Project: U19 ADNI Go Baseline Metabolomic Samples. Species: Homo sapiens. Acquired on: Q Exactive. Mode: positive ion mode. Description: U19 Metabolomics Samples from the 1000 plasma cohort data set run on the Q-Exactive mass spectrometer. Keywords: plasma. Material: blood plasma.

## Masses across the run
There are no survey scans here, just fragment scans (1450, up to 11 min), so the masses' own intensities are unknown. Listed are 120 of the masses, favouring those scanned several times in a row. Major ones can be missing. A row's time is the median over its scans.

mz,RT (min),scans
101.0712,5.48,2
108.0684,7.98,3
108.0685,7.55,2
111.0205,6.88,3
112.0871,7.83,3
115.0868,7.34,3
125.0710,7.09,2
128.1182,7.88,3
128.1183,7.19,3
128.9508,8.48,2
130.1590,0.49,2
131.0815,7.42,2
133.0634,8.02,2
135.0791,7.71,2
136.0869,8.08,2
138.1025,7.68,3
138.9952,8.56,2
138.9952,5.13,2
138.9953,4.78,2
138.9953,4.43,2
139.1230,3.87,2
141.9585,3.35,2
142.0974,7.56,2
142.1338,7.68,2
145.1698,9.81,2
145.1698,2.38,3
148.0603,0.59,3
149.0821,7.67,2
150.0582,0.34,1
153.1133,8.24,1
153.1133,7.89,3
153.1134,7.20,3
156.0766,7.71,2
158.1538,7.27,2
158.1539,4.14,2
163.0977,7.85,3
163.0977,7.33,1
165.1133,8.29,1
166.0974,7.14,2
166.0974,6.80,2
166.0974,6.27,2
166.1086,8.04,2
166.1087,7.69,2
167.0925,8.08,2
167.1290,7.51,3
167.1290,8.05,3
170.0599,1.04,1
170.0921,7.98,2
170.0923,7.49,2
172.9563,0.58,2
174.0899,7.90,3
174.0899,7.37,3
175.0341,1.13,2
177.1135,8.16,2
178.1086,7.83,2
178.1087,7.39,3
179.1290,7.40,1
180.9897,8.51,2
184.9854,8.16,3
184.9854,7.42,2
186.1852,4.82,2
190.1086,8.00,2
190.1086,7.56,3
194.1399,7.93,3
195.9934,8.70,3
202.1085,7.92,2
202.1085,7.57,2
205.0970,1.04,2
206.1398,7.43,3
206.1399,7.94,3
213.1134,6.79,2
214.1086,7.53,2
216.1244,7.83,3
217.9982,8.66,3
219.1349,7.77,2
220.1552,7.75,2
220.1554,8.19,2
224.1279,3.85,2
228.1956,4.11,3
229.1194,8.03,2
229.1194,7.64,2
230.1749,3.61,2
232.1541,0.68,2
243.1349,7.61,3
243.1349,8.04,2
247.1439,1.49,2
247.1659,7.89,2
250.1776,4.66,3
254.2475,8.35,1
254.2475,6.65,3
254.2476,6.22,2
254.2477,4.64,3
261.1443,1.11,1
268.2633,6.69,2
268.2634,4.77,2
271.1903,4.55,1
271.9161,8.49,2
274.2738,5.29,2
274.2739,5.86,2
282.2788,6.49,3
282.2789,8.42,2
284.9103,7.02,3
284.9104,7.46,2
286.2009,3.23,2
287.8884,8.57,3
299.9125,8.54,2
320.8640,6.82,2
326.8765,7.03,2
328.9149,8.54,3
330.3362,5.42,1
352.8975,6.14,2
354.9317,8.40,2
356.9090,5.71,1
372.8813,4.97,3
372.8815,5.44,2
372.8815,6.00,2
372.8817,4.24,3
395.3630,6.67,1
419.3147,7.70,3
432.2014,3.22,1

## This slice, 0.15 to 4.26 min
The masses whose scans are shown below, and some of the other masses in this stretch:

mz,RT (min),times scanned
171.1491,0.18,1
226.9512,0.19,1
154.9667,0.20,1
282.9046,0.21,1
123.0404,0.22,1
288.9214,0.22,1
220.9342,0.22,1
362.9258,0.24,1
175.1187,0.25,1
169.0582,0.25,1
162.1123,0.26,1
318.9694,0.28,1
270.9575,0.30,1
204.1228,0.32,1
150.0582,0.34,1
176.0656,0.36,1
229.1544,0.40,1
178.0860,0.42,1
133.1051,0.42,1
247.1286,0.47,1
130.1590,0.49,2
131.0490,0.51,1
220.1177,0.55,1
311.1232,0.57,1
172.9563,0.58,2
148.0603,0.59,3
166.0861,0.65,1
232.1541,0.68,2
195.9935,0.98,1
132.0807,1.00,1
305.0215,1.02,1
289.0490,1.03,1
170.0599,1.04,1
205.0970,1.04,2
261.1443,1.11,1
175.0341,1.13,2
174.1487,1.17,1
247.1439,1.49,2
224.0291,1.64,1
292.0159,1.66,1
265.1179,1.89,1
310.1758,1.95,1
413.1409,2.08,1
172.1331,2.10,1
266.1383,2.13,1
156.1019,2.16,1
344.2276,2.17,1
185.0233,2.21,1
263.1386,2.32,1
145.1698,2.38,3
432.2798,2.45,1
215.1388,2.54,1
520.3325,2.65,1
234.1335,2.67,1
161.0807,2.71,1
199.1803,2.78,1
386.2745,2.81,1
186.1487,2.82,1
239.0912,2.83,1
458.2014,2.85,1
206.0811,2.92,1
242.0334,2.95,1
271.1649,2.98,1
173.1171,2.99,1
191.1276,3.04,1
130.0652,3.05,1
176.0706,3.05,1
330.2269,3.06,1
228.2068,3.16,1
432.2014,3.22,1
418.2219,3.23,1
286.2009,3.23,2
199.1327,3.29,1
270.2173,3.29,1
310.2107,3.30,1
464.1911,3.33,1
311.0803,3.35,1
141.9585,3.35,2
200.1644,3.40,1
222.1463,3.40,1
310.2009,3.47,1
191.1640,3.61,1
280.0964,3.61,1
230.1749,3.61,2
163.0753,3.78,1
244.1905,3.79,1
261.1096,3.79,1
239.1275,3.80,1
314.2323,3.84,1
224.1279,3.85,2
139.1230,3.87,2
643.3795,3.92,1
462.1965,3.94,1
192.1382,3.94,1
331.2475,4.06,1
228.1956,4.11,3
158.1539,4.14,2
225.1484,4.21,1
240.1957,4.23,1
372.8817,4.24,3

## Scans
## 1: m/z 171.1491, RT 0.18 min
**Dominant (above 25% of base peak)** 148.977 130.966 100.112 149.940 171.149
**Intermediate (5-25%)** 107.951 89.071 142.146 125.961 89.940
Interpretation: Ion C9H19N2O+, likely [M+H]+ of C9H18N2O; structure open. Much of the strong signal is not assigned to this ion.

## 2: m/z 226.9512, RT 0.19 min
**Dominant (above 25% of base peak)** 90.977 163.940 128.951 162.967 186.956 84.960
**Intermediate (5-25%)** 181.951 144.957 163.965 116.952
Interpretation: Likely salt cluster ion.

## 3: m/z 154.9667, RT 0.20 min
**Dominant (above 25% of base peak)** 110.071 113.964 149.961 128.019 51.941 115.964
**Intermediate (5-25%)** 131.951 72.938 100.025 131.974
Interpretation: Likely inorganic or metal-containing ion.

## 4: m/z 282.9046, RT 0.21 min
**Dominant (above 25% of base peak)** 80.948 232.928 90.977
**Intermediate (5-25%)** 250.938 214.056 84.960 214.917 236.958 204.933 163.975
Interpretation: Likely inorganic or metal-containing ion.

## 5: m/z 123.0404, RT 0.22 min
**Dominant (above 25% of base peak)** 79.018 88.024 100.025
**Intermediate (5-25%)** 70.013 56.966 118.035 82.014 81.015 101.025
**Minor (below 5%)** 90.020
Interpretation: Reads as magnesium adduct ion (MgC4H7N2O+). A better scan would help confirm this.

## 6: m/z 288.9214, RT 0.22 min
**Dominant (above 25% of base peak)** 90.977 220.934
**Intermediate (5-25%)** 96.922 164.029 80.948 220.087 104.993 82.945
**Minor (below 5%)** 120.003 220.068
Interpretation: Likely inorganic or metal-containing ion.

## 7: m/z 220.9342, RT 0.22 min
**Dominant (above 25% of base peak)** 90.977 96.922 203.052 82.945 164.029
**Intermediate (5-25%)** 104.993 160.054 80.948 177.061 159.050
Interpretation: Likely inorganic or metal-containing ion. A better scan would help confirm this.

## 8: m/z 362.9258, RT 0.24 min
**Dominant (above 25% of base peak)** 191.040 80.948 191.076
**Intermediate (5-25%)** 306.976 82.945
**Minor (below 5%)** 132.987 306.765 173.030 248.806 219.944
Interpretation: Likely salt cluster ion. A better scan would help confirm this.

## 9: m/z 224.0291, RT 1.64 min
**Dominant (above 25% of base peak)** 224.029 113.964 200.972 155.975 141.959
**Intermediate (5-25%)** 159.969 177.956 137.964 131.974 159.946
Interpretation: Likely inorganic or metal-containing ion.

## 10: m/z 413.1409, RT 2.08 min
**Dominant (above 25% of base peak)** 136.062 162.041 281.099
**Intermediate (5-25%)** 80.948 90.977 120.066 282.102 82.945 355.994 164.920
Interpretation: Likely N6-Threonylcarbamoyladenosine, CC(O)C(NC(=O)Nc1ncnc2c1ncn2C1OC(CO)C(O)C1O)C(=O)O (C15H20N6O8, [M+H]+). Likely class: Purine nucleosides.
Fragment ions:
- m/z 120.066 C4H10NO3+ from *NC(C(=O)O)C(C)O
- m/z 136.062 C5H6N5+ protonated adenine
Candidates for C15H20N6O8 [M+H]+, with the chance of each:
- N6-Threonylcarbamoyladenosine, CC(O)C(NC(=O)Nc1ncnc2c1ncn2C1OC(CO)C(O)C1O)C(=O)O, p=0.74
- not listed, p=0.26

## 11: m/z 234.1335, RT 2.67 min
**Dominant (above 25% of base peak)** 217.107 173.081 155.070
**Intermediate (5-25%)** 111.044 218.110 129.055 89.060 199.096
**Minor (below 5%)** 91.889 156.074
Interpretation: The ion is C10H20NO5+.
Fragment ions:
- m/z 89.060 C4H9O2+
- m/z 111.044 C6H7O2+
- m/z 129.055 C6H9O3+
- m/z 155.070 C8H11O3+
- m/z 173.081 C8H13O4+
- m/z 199.096 C10H15O4+
- m/z 217.107 C10H17O5+

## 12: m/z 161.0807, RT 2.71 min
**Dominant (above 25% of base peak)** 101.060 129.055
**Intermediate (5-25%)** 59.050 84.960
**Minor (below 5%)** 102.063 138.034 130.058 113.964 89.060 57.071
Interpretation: Ion C7H13O4+, likely [M+H]+ of C7H12O4; structure open.
Fragment ions:
- m/z 59.050 C3H7O+
- m/z 101.060 C5H9O2+
- m/z 129.055 C6H9O3+
Candidates for C7H12O4 [M+H]+, with the chance of each:
- Dimethyl glutarate, COC(=O)CCCC(=O)OC, p=0.37
- Methyl hexanedioate, COC(=O)CCCCC(=O)O, p=0.04
- dimethyl 2-methylbutanedioate, COC(=O)CC(C)C(=O)OC, p=0.03
- not listed, p=0.56

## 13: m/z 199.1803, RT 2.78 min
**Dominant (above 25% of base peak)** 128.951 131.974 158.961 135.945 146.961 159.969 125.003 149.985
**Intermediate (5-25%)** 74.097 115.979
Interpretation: Best ion formula, uncertain: C11H23N2O+. Another ion of the same compound would help confirm this. Much of the strong signal is not assigned to this ion.

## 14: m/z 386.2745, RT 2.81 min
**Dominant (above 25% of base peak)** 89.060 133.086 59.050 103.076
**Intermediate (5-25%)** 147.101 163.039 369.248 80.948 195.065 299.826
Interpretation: Ion C17H40NO8+, likely [M+NH4]+ of C17H36O8; structure open. Likely class: Organooxygen compounds.
Fragment ions:
- m/z 59.050 C3H7O+
- m/z 89.060 C4H9O2+
- m/z 103.076 C5H11O2+
- m/z 133.086 C6H13O3+
- m/z 147.101 C7H15O3+
- m/z 369.248 C17H37O8+

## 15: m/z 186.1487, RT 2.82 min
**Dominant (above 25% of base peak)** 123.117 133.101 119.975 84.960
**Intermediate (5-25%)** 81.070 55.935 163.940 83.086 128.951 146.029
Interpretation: Ion C10H20NO2+, likely [M+NH4]+ of C10H16O2; structure open.
Fragment ions:
- m/z 81.070 C6H9+
- m/z 83.086 C6H11+
- m/z 123.117 C9H15+
- m/z 133.101 C10H13+
Candidates for C10H16O2 [M+NH4]+, with the chance of each:
- 3,6-dimethyl-octahydro-1-benzofuran-2-one, CC1CCC2C(C1)OC(=O)C2C, p=0.11
- CC1COC(=O)C2C(C)CCC12, p=0.07
- Iridodial, CC(C=O)C1CCC(C)C1C=O, p=0.06
- not listed, p=0.76

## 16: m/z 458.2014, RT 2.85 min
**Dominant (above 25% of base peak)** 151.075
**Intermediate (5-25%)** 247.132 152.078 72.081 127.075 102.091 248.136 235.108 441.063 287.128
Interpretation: Ion C21H32NO10+, likely [M+NH4]+ of C21H28O10; structure open. A better scan would help confirm this.
Fragment ions:
- m/z 127.075 C7H11O2+
- m/z 151.075 C9H11O2+
Candidates for C21H28O10 [M+NH4]+, with the chance of each:
- gamma-CEHC glucuronide, Cc1c(OC2OC(C(=O)O)C(O)C(O)C2O)cc2c(c1C)OC(C)(CCC(=O)O)CC2, p=0.15
- not listed, p=0.85

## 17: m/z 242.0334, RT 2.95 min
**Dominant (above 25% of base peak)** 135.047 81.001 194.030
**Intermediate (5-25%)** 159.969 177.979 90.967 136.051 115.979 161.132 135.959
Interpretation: Precursor loses CH4S to 194.030.

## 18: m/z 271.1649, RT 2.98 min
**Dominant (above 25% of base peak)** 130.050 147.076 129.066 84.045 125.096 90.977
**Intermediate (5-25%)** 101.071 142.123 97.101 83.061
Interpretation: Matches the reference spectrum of FA 8:1 amide of glutamine: C13H22N2O4, ion [M+H]+. Double-bond position and branching are not determined. Class: N-acyl amide.
Fragment ions:
- m/z 83.061 C4H7N2+
- m/z 84.045 C4H6NO+
- m/z 97.101 C7H13+
- m/z 101.071 C4H9N2O+
- m/z 125.096 C8H13O+
- m/z 129.066 C5H9N2O2+
- m/z 130.050 C5H8NO3+
- m/z 142.123 C8H16NO+
- m/z 147.076 C5H11N2O3+

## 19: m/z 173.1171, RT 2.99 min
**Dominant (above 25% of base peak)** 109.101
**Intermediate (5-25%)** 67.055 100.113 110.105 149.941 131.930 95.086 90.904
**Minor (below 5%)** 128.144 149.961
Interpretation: Ion C9H17O3+, likely [M+H]+ of C9H16O3; structure open.
Fragment ions:
- m/z 67.055 C5H7+
- m/z 95.086 C7H11+
- m/z 109.101 C8H13+

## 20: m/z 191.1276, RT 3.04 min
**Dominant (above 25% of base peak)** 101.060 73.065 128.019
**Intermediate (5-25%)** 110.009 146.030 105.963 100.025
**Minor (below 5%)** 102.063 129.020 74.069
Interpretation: Ion C9H19O4+, likely [M+H]+ of C9H18O4; structure open.
Fragment ions:
- m/z 73.065 C4H9O+
- m/z 101.060 C5H9O2+
Candidates for C9H18O4 [M+H]+, with the chance of each:
- 1-(1-methoxypropan-2-yloxy)propan-2-yl acetate, COCC(C)OCC(C)OC(C)=O, p=0.35
- not listed, p=0.65

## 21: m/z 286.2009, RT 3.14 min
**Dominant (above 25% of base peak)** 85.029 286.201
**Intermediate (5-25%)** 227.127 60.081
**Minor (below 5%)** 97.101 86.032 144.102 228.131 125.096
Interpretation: The ion is C15H28NO4+. Likely class: Fatty Acyls.
Fragment ions:
- m/z 60.081 C3H10N+
- m/z 85.029 C4H5O2+
- m/z 97.101 C7H13+
- m/z 227.127 C12H19O4+
- m/z 286.201 C15H28NO4+ precursor

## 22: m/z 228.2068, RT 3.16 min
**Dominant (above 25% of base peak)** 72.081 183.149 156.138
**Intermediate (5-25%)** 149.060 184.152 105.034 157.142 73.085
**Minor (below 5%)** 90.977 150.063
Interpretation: The ion is C12H26N3O+.
Fragment ions:
- m/z 72.081 C4H10N+
- m/z 105.034 C7H5O+
- m/z 156.138 C9H18NO+
- m/z 183.149 C10H19N2O+

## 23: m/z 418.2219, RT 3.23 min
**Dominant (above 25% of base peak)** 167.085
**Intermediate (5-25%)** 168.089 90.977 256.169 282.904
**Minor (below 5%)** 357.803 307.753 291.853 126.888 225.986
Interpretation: The ion is C23H32NO6+. A better scan would help confirm this.
Fragment ions:
- m/z 167.085 C13H11+
- m/z 256.169 C17H22NO+

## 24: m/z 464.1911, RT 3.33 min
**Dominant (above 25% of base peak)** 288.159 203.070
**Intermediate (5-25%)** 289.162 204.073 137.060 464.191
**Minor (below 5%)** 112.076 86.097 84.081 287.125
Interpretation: Ion C23H30NO9+, likely [M+H]+ of C23H29NO9; structure open. Likely class: Organooxygen compounds.
Fragment ions:
- m/z 137.060 C8H9O2+
- m/z 203.070 C12H11O3+
- m/z 288.159 C17H22NO3+
- m/z 464.191 C23H30NO9+ precursor
Candidates for C23H29NO9 [M+H]+, with the chance of each:
- COc1cc(C=CC=CC(=O)N2CCCCC2)ccc1OC1OC(C(=O)O)C(O)C(O)C1O (in silico), p=0.21
- COc1ccc(C=CC=CC(=O)N2CCCCC2)cc1OC1OC(C(=O)O)C(O)C(O)C1O (in silico), p=0.03
- not listed, p=0.76

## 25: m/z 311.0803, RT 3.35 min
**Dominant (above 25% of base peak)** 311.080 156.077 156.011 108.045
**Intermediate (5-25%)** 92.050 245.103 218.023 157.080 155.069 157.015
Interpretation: Sulfadimethoxine, C12H14N4O4S, [M+H]+, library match (level 2). SMILES COc1cc(NS(=O)(=O)c2ccc(N)cc2)nc(OC)n1 The spectrum does not separate it from Sulfadoxine (COc1ncnc(NS(=O)(=O)c2ccc(N)cc2)c1OC). Class: Benzenoids / Benzene and substituted derivatives.
Fragment ions:
- m/z 92.050 C6H6N+
- m/z 108.045 C6H6NO+
- m/z 156.011 C6H6NO2S+
- m/z 156.077 C6H10N3O2+
- m/z 218.023 C6H8N3O4S+
- m/z 245.103 C12H13N4O2+
- m/z 311.080 C12H15N4O4S+ precursor

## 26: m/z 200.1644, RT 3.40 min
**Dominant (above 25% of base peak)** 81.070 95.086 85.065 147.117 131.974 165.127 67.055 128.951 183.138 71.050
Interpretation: The ion is C11H22NO2+.
Fragment ions:
- m/z 67.055 C5H7+
- m/z 71.050 C4H7O+
- m/z 81.070 C6H9+
- m/z 85.065 C5H9O+
- m/z 95.086 C7H11+
- m/z 147.117 C11H15+
- m/z 165.127 C11H17O+
- m/z 183.138 C11H19O2+

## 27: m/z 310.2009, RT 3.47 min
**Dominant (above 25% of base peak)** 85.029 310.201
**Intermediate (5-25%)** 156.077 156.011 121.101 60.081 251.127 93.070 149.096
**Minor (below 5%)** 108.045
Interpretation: Lipid: CAR 10:3 (C17H27NO4, [M+H]+).
Fragment ions:
- m/z 60.081 C3H10N+
- m/z 85.029 C4H5O2+
- m/z 93.070 C7H9+
- m/z 108.045 C6H6NO+
- m/z 121.101 C9H13+
- m/z 149.096 C10H13O+
- m/z 310.201 C17H28NO4+ precursor

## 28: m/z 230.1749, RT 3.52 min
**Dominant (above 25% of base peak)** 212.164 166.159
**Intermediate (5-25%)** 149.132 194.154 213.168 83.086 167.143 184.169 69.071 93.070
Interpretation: Ion C12H24NO3+, likely [M+H]+ of C12H23NO3; structure open. Likely class: Fatty Acyls.
Fragment ions:
- m/z 69.071 C5H9+
- m/z 83.086 C6H11+
- m/z 93.070 C7H9+
- m/z 149.132 C11H17+
- m/z 166.159 C11H20N+
- m/z 167.143 C11H19O+
- m/z 184.169 C11H22NO+
- m/z 194.154 C12H20NO+
- m/z 212.164 C12H22NO2+
Candidates for C12H23NO3 [M+H]+, with the chance of each:
- 12-amino-12-oxododecanoic acid, NC(=O)CCCCCCCCCCC(=O)O (in silico), p=0.21
- not listed, p=0.79

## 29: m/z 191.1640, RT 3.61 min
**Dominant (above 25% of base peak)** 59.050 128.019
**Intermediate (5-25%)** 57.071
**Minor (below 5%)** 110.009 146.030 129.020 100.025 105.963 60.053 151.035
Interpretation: Ion C10H23O3+, likely [M+H]+ of C10H22O3; structure open. Likely class: Organooxygen compounds.
Fragment ions:
- m/z 57.071 C4H9+
- m/z 59.050 C3H7O+
Candidates for C10H22O3 [M+H]+, with the chance of each:
- 1-(1-butoxypropan-2-yloxy)propan-2-ol, CCCCOCC(C)OCC(C)O, p=0.27
- 2-(2-butoxypropoxy)propan-1-ol, CCCCOC(C)COC(C)CO, p=0.05
- 3-(3-butoxypropoxy)propan-1-ol, CCCCOCCCOCCCO (in silico), p=0.03
- 1-(2-butoxypropoxy)propan-2-ol, CCCCOC(C)COCC(C)O, p=0.03
- not listed, p=0.62

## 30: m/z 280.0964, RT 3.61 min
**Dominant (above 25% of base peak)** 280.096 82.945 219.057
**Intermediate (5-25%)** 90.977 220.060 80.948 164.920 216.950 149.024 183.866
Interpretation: Best ion formula, uncertain: C18H16OP+. What was isolated is the M+1 isotope of that ion.

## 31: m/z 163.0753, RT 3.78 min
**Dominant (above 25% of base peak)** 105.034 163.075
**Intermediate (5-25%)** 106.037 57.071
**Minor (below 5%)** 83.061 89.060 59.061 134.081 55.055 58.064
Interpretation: The ion is C10H11O2+. May be an in-source fragment.
Fragment ions:
- m/z 105.034 C7H5O+
- m/z 163.075 C10H11O2+ precursor

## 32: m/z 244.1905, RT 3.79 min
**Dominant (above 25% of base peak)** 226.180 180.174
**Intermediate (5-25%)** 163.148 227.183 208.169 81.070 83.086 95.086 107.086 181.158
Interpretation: Ion C13H26NO3+, likely [M+H]+ of C13H25NO3; structure open. Likely class: Fatty Acyls.
Fragment ions:
- m/z 81.070 C6H9+
- m/z 83.086 C6H11+
- m/z 95.086 C7H11+
- m/z 107.086 C8H11+
- m/z 163.148 C12H19+
- m/z 180.174 C12H22N+
- m/z 181.158 C12H21O+
- m/z 208.169 C13H22NO+
- m/z 226.180 C13H24NO2+
Candidates for C13H25NO3 [M+H]+, with the chance of each:
- 13-amino-13-oxotridecanoic acid, NC(=O)CCCCCCCCCCCC(=O)O (in silico), p=0.21
- not listed, p=0.79

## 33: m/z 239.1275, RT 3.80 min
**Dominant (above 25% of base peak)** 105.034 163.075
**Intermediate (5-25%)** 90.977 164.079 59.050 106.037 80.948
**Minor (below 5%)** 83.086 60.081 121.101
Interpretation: Ion C13H19O4+, likely [M+H]+ of C13H18O4; structure open.
Fragment ions:
- m/z 59.050 C3H7O+
- m/z 83.086 C6H11+
- m/z 105.034 C7H5O+
- m/z 163.075 C10H11O2+
Candidates for C13H18O4 [M+H]+, with the chance of each:
- 2-[2-(2-methoxyethoxy)ethoxy]-1-phenylethanone, COCCOCCOCC(=O)c1ccccc1, p=0.14
- 1-(2-hydroxypropoxy)propan-2-yl benzoate, CC(O)COCC(C)OC(=O)c1ccccc1, p=0.09
- not listed, p=0.77

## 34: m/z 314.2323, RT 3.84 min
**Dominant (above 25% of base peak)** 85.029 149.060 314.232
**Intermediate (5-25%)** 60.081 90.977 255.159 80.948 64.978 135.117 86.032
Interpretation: acylcarnitine; CAR 10:1; C17H31NO4; [M+H]+.
Fragment ions:
- m/z 60.081 C3H10N+
- m/z 85.029 C4H5O2+
- m/z 135.117 C10H15+
- m/z 149.060 C9H9O2+
- m/z 255.159 C14H23O4+
- m/z 314.232 C17H32NO4+ precursor

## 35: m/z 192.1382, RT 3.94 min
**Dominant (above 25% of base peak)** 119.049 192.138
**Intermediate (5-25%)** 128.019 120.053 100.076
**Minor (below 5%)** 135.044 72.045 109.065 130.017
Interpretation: The ion is C12H18NO+. Likely class: Benzene and substituted derivatives.
Fragment ions:
- m/z 100.076 C5H10NO+
- m/z 119.049 C8H7O+
- m/z 192.138 C12H18NO+ precursor

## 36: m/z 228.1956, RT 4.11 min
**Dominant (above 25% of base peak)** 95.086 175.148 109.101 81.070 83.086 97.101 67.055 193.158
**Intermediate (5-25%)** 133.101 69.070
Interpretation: The ion is C13H26NO2+. Likely class: Fatty Acyls.
Fragment ions:
- m/z 67.055 C5H7+
- m/z 69.070 C5H9+
- m/z 81.070 C6H9+
- m/z 83.086 C6H11+
- m/z 95.086 C7H11+
- m/z 97.101 C7H13+
- m/z 109.101 C8H13+
- m/z 133.101 C10H13+
- m/z 175.148 C13H19+
- m/z 193.158 C13H21O+

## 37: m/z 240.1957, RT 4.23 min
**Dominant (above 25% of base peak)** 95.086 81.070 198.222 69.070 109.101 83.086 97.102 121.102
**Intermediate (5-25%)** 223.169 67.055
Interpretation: The ion is C14H26NO2+.
Fragment ions:
- m/z 67.055 C5H7+
- m/z 69.070 C5H9+
- m/z 81.070 C6H9+
- m/z 83.086 C6H11+
- m/z 95.086 C7H11+
- m/z 97.102 C7H13+
- m/z 109.101 C8H13+
- m/z 121.102 C9H13+
- m/z 223.169 C14H23O2+

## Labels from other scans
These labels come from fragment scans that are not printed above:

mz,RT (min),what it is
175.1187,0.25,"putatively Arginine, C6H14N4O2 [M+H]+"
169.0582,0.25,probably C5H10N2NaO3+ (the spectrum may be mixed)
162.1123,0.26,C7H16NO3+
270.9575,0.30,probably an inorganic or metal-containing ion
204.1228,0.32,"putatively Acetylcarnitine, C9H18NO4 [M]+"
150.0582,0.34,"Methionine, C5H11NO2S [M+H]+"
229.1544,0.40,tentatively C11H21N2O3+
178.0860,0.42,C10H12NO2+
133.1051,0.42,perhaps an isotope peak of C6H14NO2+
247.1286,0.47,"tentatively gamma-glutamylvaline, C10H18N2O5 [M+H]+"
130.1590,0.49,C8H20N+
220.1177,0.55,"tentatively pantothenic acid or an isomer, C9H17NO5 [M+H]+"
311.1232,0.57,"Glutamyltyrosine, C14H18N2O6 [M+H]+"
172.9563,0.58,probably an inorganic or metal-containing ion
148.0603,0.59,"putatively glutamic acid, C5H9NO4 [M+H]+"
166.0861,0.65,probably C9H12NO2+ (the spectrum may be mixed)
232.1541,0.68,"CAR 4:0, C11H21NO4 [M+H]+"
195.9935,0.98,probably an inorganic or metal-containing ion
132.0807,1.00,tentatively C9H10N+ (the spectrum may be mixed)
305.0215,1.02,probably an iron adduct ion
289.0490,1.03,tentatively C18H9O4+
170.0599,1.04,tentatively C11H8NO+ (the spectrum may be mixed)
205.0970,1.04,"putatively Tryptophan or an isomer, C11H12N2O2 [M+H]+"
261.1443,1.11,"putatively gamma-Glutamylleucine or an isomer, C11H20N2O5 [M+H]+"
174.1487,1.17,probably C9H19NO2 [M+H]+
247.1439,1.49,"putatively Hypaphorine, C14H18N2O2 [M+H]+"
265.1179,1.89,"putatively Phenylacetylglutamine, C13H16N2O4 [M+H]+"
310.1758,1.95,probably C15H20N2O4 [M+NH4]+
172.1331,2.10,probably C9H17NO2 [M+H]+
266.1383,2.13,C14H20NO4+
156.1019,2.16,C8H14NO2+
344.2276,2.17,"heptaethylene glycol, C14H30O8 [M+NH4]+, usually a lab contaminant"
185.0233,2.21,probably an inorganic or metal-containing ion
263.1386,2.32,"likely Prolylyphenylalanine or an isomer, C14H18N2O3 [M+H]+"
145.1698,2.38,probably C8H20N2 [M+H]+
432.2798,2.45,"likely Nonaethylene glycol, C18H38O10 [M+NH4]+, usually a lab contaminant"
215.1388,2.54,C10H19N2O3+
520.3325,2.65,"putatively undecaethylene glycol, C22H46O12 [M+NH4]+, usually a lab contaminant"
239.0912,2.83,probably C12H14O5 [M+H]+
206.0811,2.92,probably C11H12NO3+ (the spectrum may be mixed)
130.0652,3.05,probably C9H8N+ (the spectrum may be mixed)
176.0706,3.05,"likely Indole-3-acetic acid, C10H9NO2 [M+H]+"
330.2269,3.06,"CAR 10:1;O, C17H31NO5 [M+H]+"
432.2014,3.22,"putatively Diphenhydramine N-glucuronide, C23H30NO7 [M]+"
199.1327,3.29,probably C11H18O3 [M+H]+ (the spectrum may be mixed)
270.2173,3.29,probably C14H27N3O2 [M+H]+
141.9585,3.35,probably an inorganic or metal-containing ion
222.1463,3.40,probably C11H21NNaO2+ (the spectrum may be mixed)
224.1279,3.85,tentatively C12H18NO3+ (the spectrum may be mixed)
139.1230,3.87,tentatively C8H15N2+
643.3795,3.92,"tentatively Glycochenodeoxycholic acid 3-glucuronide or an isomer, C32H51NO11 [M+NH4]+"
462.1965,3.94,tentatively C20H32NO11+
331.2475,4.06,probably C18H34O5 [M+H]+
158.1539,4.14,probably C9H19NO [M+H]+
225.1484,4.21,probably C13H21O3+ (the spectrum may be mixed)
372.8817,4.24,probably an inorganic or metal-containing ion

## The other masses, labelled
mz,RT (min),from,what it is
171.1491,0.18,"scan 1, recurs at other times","probably C9H18N2O [M+H]+ (the spectrum may be mixed) (perhaps background, or a peak's tail)"
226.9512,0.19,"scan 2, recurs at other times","probably a salt cluster ion (perhaps background, or a peak's tail)"
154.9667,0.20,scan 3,probably an inorganic or metal-containing ion
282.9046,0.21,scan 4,probably an inorganic or metal-containing ion
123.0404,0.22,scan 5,probably a magnesium adduct ion
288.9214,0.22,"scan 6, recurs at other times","probably an inorganic or metal-containing ion (perhaps background, or a peak's tail)"
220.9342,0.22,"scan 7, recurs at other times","probably an inorganic or metal-containing ion (perhaps background, or a peak's tail)"
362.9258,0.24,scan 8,probably a salt cluster ion
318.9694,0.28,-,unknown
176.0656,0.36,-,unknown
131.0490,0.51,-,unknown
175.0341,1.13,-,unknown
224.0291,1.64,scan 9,probably an inorganic or metal-containing ion
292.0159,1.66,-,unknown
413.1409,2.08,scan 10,"likely N6-Threonylcarbamoyladenosine, C15H20N6O8 [M+H]+"
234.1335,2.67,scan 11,C10H20NO5+
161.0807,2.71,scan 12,probably C7H12O4 [M+H]+
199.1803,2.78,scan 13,tentatively C11H23N2O+ (the spectrum may be mixed)
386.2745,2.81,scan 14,probably C17H36O8 [M+NH4]+
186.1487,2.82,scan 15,probably C10H16O2 [M+NH4]+
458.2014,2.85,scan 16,probably C21H28O10 [M+NH4]+
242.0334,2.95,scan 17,unknown
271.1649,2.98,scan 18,"putatively FA 8:1 amide of glutamine, C13H22N2O4 [M+H]+"
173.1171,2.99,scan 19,probably C9H16O3 [M+H]+
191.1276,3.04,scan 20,probably C9H18O4 [M+H]+
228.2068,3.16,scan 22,C12H26N3O+
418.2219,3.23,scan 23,probably C23H32NO6+
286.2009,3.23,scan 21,C15H28NO4+
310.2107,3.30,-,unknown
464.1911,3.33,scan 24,probably C23H29NO9 [M+H]+
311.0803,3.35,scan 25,"putatively Sulfadimethoxine or an isomer, C12H14N4O4S [M+H]+, often an added standard"
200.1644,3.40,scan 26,C11H22NO2+
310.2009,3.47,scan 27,"CAR 10:3, C17H27NO4 [M+H]+"
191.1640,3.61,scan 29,probably C10H22O3 [M+H]+
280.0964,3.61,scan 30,perhaps an isotope peak of C18H16OP+
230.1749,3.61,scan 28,probably C12H23NO3 [M+H]+
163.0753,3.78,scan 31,C10H11O2+
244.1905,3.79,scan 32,probably C13H25NO3 [M+H]+
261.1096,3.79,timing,probably [M+Na]+ of the molecule that gives 239.1275 (C13H18O4)
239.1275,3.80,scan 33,probably C13H18O4 [M+H]+
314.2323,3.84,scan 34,"CAR 10:1, C17H31NO4 [M+H]+"
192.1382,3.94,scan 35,C12H18NO+
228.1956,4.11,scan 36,C13H26NO2+
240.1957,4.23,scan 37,C14H26NO2+

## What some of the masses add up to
- At 3.80 min, 2 masses probably come from one molecule, C13H18O4: 239.1275 [M+H]+ and 261.1096 [M+Na]+.